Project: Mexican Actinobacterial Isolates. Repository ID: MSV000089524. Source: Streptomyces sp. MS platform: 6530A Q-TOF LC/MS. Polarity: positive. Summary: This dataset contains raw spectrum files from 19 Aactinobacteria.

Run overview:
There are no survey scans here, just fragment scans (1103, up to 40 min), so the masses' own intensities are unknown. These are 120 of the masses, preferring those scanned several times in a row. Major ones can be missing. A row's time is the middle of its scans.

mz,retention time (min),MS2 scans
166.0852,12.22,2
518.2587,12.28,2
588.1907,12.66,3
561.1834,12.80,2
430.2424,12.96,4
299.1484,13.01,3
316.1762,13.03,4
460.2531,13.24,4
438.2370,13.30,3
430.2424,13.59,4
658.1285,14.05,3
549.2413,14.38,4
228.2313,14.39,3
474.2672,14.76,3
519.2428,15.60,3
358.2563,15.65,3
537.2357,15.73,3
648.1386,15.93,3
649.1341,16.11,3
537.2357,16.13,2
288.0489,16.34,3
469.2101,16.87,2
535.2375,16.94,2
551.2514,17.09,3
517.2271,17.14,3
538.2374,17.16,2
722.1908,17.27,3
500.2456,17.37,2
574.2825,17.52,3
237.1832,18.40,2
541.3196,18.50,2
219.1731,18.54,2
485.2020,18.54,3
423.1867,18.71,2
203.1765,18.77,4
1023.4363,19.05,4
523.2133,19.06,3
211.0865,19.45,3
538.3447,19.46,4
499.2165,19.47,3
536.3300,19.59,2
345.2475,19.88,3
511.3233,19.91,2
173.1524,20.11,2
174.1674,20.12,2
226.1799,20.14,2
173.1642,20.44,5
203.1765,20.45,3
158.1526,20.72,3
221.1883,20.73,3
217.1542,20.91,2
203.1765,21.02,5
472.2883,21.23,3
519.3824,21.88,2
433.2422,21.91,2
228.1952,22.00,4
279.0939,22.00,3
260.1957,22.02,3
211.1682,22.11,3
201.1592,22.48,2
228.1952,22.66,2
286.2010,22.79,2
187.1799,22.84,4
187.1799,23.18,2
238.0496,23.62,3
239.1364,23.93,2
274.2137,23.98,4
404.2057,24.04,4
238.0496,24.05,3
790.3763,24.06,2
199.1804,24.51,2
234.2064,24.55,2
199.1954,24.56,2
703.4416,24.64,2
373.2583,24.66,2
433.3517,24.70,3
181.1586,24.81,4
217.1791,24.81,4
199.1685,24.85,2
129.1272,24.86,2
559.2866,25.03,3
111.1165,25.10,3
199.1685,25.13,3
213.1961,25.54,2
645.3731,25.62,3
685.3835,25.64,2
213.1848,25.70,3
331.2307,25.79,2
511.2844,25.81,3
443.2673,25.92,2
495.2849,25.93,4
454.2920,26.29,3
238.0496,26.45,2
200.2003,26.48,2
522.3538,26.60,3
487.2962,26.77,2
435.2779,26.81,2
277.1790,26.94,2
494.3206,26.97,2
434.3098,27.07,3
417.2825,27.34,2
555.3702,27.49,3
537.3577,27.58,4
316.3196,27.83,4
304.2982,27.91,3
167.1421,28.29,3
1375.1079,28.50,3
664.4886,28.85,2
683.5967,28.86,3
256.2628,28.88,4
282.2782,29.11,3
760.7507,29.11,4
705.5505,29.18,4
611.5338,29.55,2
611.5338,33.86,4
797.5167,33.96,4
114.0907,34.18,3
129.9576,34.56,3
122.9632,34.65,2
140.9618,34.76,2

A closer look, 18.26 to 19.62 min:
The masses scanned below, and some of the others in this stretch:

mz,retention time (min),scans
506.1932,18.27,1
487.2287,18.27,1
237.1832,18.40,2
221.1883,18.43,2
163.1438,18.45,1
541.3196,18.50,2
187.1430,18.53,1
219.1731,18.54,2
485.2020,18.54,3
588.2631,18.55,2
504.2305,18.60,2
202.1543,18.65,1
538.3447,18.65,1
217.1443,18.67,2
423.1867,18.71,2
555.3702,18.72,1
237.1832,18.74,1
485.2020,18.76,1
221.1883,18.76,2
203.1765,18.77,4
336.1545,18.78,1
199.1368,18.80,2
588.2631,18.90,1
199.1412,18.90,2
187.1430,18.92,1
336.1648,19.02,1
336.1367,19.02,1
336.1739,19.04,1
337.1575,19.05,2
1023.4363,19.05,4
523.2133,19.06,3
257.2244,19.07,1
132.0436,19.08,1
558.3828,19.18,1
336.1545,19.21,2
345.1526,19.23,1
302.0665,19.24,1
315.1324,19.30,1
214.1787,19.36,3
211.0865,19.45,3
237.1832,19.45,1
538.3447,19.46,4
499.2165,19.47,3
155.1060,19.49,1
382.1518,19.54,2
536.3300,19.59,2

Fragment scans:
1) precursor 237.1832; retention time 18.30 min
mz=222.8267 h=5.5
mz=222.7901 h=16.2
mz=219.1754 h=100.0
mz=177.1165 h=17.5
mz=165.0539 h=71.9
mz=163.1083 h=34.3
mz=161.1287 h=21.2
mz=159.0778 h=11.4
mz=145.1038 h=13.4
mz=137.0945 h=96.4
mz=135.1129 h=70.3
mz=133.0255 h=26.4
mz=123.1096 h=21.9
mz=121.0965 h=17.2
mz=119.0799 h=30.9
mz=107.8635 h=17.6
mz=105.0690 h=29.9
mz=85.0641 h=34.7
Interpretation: C15H25O2+; most likely C15H24O2 as [M+H]+. No structure assigned. Some main peaks are unassigned, so the spectrum may be mixed.

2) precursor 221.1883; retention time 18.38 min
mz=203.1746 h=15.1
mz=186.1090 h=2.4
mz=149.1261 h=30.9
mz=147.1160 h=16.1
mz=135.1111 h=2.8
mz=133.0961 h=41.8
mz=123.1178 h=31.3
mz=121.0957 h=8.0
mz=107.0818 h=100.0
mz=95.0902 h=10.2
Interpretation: Best ion formula, uncertain: C15H25O+. Some main peaks are unassigned, so the spectrum may be mixed.

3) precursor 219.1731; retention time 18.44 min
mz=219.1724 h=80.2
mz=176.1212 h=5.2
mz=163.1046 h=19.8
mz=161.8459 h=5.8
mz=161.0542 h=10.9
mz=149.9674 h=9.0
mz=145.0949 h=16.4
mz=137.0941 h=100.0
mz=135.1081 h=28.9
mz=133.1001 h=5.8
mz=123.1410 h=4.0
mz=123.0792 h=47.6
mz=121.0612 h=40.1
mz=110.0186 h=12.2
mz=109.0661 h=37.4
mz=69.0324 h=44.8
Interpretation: Formula candidates: C15H23O+ 0.33.

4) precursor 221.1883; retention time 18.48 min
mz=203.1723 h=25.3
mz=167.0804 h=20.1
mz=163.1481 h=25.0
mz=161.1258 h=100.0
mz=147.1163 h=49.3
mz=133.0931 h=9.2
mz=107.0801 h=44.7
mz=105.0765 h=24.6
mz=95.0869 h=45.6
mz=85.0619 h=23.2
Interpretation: Best ion formula, uncertain: C15H25O+. A better scan would help confirm this. Some main peaks are unassigned, so the spectrum may be mixed.

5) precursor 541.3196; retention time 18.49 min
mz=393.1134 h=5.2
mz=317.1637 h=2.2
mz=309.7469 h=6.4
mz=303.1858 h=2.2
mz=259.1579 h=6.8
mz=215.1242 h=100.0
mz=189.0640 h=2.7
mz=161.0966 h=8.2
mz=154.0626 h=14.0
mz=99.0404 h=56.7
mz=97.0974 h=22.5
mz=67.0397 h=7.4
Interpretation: Best ion formula, uncertain: C25H49O12+. A better scan would help confirm this. Some main peaks are unassigned, so the spectrum may be mixed.

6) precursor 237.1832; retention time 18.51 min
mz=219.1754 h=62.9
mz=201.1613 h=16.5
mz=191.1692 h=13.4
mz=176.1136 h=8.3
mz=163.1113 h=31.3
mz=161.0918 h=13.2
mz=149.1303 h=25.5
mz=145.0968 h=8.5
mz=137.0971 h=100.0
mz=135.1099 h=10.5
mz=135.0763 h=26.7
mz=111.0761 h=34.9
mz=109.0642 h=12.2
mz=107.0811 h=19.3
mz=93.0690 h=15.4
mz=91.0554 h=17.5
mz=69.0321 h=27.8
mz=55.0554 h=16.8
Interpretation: Mass differences fit 2 H2O to 201.1613. Small ions: 55.0554 C4H7+.

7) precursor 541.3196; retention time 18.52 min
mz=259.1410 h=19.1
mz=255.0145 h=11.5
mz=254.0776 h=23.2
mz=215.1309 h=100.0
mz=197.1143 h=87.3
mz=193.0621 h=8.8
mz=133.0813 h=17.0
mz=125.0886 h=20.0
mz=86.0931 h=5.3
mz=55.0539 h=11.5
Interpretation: Best ion formula, uncertain: C25H49O12+. A better scan would help confirm this. Some main peaks are unassigned, so the spectrum may be mixed.

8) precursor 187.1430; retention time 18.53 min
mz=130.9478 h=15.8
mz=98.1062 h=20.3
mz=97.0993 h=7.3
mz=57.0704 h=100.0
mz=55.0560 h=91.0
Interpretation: Best ion formula, uncertain: C9H19N2O2+.
Ranked candidates for C9H18N2O2 [M+H]+:
Capuride, CCC(C)C(CC)C(=O)NC(N)=O (38%)
none of these (62%)
Peak formulas, by exact mass:
m/z 97.0993 C7H13+
m/z 57.0704 C4H9+
m/z 55.0560 C4H7+

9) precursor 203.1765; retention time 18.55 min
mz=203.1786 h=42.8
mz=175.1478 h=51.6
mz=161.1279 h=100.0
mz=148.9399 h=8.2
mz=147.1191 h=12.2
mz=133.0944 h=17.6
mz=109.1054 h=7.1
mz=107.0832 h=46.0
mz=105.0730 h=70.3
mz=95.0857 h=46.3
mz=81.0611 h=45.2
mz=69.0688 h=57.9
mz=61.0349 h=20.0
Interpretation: Mass differences fit C3H6 to 161.1279. Small ions: 69.0688 C5H9+.

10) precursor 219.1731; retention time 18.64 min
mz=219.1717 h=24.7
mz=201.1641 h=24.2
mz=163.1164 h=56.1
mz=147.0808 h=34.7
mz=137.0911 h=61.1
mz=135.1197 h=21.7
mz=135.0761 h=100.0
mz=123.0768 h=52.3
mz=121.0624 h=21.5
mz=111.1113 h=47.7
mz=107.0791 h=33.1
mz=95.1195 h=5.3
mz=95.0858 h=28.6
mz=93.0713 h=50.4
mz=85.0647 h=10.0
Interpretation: The ion is C15H23O+. Some main peaks are unassigned, so the spectrum may be mixed.

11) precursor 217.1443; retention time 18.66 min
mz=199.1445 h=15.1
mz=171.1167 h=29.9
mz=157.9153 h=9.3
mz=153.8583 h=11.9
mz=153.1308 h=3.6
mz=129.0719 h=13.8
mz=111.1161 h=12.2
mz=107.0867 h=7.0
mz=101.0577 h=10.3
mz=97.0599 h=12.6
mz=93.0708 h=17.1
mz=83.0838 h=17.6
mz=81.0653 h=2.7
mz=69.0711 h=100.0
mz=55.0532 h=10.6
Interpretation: Best ion formula, uncertain: C11H21O4+.
Peak formulas, by exact mass:
m/z 111.1161 C8H15+
m/z 107.0867 C8H11+
m/z 101.0577 C5H9O2+
m/z 93.0708 C7H9+
m/z 83.0838 C6H11+
m/z 69.0711 C5H9+
m/z 55.0532 C4H7+

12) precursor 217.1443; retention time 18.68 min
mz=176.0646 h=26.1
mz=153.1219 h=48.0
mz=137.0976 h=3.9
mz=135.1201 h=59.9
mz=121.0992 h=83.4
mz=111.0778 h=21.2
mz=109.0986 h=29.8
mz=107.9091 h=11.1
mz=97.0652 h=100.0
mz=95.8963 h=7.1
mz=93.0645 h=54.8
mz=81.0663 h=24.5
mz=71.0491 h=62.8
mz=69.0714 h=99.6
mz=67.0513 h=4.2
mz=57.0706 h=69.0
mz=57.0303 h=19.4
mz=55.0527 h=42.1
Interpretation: C11H21O4+; most likely C11H20O4 as [M+H]+. No structure assigned.
Ranked candidates for C11H20O4 [M+H]+:
Undecanedioic acid, O=C(O)CCCCCCCCCC(=O)O (43%)
none of these (57%)
Peak formulas, by exact mass:
m/z 121.0992 C9H13+
m/z 97.0652 C6H9O+
m/z 71.0491 C4H7O+
m/z 69.0714 C5H9+
m/z 57.0706 C4H9+
m/z 55.0527 C4H7+

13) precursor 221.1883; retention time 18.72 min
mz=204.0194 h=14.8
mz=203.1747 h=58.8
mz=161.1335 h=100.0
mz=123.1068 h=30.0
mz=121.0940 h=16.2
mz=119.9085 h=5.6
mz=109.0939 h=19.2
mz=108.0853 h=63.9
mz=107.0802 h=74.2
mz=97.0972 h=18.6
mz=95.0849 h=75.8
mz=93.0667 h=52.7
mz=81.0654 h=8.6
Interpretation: Best ion formula, uncertain: C15H25O+. A better scan would help confirm this.

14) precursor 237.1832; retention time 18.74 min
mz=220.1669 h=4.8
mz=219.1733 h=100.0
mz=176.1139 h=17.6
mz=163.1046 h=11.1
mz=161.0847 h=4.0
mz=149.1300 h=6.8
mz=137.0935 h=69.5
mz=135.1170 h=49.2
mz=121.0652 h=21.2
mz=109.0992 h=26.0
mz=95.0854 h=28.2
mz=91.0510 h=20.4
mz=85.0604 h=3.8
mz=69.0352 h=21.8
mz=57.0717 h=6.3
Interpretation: Best ion formula, uncertain: C15H25O2+.
Peak formulas, by exact mass:
m/z 219.1733 C15H23O+
m/z 135.1170 C10H15+
m/z 121.0652 C8H9O+
m/z 109.0992 C8H13+
m/z 95.0854 C7H11+
m/z 69.0352 C4H5O+

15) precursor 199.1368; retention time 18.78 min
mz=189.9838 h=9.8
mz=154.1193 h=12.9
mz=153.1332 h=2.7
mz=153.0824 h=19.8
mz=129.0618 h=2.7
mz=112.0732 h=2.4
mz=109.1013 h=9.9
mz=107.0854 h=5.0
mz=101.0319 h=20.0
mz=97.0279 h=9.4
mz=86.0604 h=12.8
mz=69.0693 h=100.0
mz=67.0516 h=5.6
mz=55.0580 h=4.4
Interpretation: Unassigned.

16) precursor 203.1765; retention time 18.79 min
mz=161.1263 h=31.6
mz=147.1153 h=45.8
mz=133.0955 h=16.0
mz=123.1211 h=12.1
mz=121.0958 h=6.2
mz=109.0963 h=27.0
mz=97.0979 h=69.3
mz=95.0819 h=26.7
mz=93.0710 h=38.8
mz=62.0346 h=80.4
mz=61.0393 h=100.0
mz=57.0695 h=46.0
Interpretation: Small ions: 57.0695 C4H9+.

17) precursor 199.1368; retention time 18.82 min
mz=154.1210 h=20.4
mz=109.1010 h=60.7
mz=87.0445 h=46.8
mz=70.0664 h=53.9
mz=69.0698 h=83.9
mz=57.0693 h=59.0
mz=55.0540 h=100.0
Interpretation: Not annotated.

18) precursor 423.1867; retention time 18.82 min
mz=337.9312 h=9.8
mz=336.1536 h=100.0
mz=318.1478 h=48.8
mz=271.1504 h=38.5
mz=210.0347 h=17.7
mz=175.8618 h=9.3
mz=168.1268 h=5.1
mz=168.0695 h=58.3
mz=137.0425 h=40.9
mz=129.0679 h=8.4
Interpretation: Formula candidates: C23H27N4O2S+ 0.08.

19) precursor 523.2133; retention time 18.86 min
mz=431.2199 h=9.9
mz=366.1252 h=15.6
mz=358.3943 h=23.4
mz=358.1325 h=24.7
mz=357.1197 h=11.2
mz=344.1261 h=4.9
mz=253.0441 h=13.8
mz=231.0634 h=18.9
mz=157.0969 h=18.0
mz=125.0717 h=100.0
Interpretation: Formula candidates: C21H35N2O13+ 0.19.

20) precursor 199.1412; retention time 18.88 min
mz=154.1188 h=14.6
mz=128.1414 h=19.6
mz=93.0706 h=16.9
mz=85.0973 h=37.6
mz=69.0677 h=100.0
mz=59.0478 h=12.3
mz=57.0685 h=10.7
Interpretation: Mass differences fit CH3NO to 154.1188. Small ions: 128.1414 C8H18N+, 59.0478 C3H7O+, 57.0685 C4H9+.

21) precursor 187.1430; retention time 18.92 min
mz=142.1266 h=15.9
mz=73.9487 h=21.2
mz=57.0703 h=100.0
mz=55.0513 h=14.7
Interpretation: Best ion formula, uncertain: C9H19N2O2+.
Ranked candidates for C9H18N2O2 [M+H]+:
Capuride, CCC(C)C(CC)C(=O)NC(N)=O (35%)
none of these (65%)
Peak formulas, by exact mass:
m/z 57.0703 C4H9+

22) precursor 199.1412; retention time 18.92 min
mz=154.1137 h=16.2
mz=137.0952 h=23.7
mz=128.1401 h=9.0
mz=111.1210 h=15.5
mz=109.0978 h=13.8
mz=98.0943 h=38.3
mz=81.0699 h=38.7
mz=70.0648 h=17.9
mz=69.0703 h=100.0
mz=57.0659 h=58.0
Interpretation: Unassigned.

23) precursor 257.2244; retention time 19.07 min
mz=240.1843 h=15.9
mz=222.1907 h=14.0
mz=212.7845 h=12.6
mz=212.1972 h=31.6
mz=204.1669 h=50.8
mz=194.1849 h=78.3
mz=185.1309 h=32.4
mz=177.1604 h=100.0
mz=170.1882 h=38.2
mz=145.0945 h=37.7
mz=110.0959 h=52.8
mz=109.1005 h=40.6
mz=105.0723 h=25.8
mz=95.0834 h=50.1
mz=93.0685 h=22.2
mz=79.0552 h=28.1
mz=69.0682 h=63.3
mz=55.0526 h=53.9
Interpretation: Small ions: 79.0552 C6H7+, 69.0682 C5H9+, 55.0526 C4H7+.

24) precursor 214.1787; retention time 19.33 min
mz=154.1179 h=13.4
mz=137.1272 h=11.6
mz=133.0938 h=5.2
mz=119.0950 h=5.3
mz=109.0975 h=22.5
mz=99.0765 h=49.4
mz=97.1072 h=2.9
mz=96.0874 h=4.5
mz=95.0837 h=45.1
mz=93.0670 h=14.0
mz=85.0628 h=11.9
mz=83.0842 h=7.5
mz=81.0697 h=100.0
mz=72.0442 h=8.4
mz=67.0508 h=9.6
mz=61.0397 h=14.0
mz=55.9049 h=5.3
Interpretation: Best ion formula, uncertain: C12H24NO2+.
Peak formulas, by exact mass:
m/z 95.0837 C7H11+
m/z 85.0628 C5H9O+
m/z 83.0842 C6H11+
m/z 81.0697 C6H9+
m/z 72.0442 C3H6NO+

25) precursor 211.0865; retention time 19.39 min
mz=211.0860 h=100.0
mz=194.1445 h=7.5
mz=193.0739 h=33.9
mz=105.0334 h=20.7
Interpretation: C13H11N2O+; most likely C13H10N2O as [M+H]+. No structure assigned.
Peak formulas, by exact mass:
m/z 211.0860 C13H11N2O+ (precursor)
m/z 193.0739 C13H9N2+
m/z 105.0334 C7H5O+

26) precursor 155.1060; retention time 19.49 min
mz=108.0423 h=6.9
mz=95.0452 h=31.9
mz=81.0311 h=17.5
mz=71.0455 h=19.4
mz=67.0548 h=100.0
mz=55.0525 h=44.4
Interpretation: Best ion formula, uncertain: C9H15O2+.
Ranked candidates for C9H14O2 [M+H]+:
propan-2-yl (2E,4E)-hexa-2,4-dienoate, CC=CC=CC(=O)OC(C)C (11%)
none of these (89%)
Peak formulas, by exact mass:
m/z 67.0548 C5H7+
m/z 55.0525 C4H7+

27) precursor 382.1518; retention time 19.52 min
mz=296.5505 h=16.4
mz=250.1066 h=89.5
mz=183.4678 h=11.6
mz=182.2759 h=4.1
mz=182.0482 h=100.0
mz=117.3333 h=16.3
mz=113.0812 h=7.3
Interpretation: [M+H]+ of C16H23N5O4S, probably CSc1nc(NCC=C(C)C)c2ncn(C3OC(CO)C(O)C3O)c2n1.
Ranked candidates for C16H23N5O4S [M+H]+:
CSc1nc(NCC=C(C)C)c2ncn(C3OC(CO)C(O)C3O)c2n1 (71%)
none of these (29%)
Peak formulas, by exact mass:
m/z 113.0812 C4H9N4+

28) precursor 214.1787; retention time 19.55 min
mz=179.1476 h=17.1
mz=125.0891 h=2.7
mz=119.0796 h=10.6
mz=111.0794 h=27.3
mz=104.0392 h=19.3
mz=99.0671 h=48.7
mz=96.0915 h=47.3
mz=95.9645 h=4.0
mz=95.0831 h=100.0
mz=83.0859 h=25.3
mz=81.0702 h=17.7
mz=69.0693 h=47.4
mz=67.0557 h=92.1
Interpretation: Best ion formula, uncertain: C12H24NO2+.
Peak formulas, by exact mass:
m/z 111.0794 C7H11O+
m/z 83.0859 C6H11+
m/z 81.0702 C6H9+
m/z 69.0693 C5H9+
m/z 67.0557 C5H7+

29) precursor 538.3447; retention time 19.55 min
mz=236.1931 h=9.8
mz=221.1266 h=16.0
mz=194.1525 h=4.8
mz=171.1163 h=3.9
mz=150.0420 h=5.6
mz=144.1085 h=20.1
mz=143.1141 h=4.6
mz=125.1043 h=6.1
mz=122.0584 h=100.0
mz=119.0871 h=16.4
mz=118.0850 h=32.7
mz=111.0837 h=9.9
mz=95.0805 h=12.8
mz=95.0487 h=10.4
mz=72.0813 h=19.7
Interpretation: Small ions: 118.0850 C5H12NO2+, 72.0813 C4H10N+.

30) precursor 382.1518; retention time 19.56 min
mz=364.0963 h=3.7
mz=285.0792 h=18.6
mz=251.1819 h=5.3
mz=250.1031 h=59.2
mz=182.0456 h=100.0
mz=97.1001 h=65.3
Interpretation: [M+H]+ of C16H23N5O4S; best candidate, uncertain: CSc1nc(NCC=C(C)C)c2ncn(C3OC(CO)C(O)C3O)c2n1. A better scan would help confirm this.
Ranked candidates for C16H23N5O4S [M+H]+:
CSc1nc(NCC=C(C)C)c2ncn(C3OC(CO)C(O)C3O)c2n1 (60%)
none of these (40%)
Peak formulas, by exact mass:
m/z 285.0792 C14H13N4OS+
m/z 250.1031 C12H16N3OS+
m/z 97.1001 C7H13+

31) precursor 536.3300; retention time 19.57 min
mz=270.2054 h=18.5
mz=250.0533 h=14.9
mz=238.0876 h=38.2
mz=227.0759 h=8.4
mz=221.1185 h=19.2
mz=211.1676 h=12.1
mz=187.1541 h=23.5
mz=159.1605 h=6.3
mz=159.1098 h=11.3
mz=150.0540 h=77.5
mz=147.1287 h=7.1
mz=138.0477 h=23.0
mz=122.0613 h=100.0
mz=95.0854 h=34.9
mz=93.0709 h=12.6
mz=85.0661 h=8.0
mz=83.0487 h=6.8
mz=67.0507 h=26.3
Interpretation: Small ions: 159.1605 C7H19N4+, 93.0709 C7H9+.

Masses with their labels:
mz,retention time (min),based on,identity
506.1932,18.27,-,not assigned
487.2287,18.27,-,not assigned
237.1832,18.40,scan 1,probably C15H24O2 [M+H]+ (the spectrum may be mixed)
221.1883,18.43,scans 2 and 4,tentatively C15H25O+ (the spectrum may be mixed)
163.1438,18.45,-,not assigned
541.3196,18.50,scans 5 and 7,tentatively C25H49O12+ (the spectrum may be mixed)
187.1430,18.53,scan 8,tentatively C9H19N2O2+
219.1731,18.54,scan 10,probably C15H23O+ (the spectrum may be mixed)
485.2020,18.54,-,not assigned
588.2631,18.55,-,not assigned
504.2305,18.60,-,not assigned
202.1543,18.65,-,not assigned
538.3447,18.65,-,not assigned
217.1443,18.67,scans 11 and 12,probably C11H20O4 [M+H]+
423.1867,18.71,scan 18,not assigned
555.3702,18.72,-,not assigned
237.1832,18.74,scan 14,tentatively C15H25O2+
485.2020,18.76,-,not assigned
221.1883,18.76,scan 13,tentatively C15H25O+
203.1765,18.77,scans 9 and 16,not assigned
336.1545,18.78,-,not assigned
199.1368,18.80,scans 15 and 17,not assigned
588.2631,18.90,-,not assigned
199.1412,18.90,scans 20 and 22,not assigned
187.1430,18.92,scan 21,tentatively C9H19N2O2+
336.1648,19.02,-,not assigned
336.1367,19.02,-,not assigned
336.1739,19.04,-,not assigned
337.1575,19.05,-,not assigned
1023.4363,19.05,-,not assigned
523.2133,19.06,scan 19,not assigned
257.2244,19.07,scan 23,not assigned
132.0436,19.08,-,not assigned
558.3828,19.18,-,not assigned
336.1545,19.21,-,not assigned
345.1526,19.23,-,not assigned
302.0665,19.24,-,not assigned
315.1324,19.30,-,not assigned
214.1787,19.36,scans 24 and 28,tentatively C12H24NO2+
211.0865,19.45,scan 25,probably C13H10N2O [M+H]+
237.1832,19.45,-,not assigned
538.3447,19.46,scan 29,not assigned
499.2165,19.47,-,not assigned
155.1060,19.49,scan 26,tentatively C9H15O2+
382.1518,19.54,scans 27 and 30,"likely CSc1nc(NCC=C(C)C)c2ncn(C3OC(CO)C(O)C3O)c2n1, C16H23N5O4S [M+H]+"
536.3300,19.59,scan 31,not assigned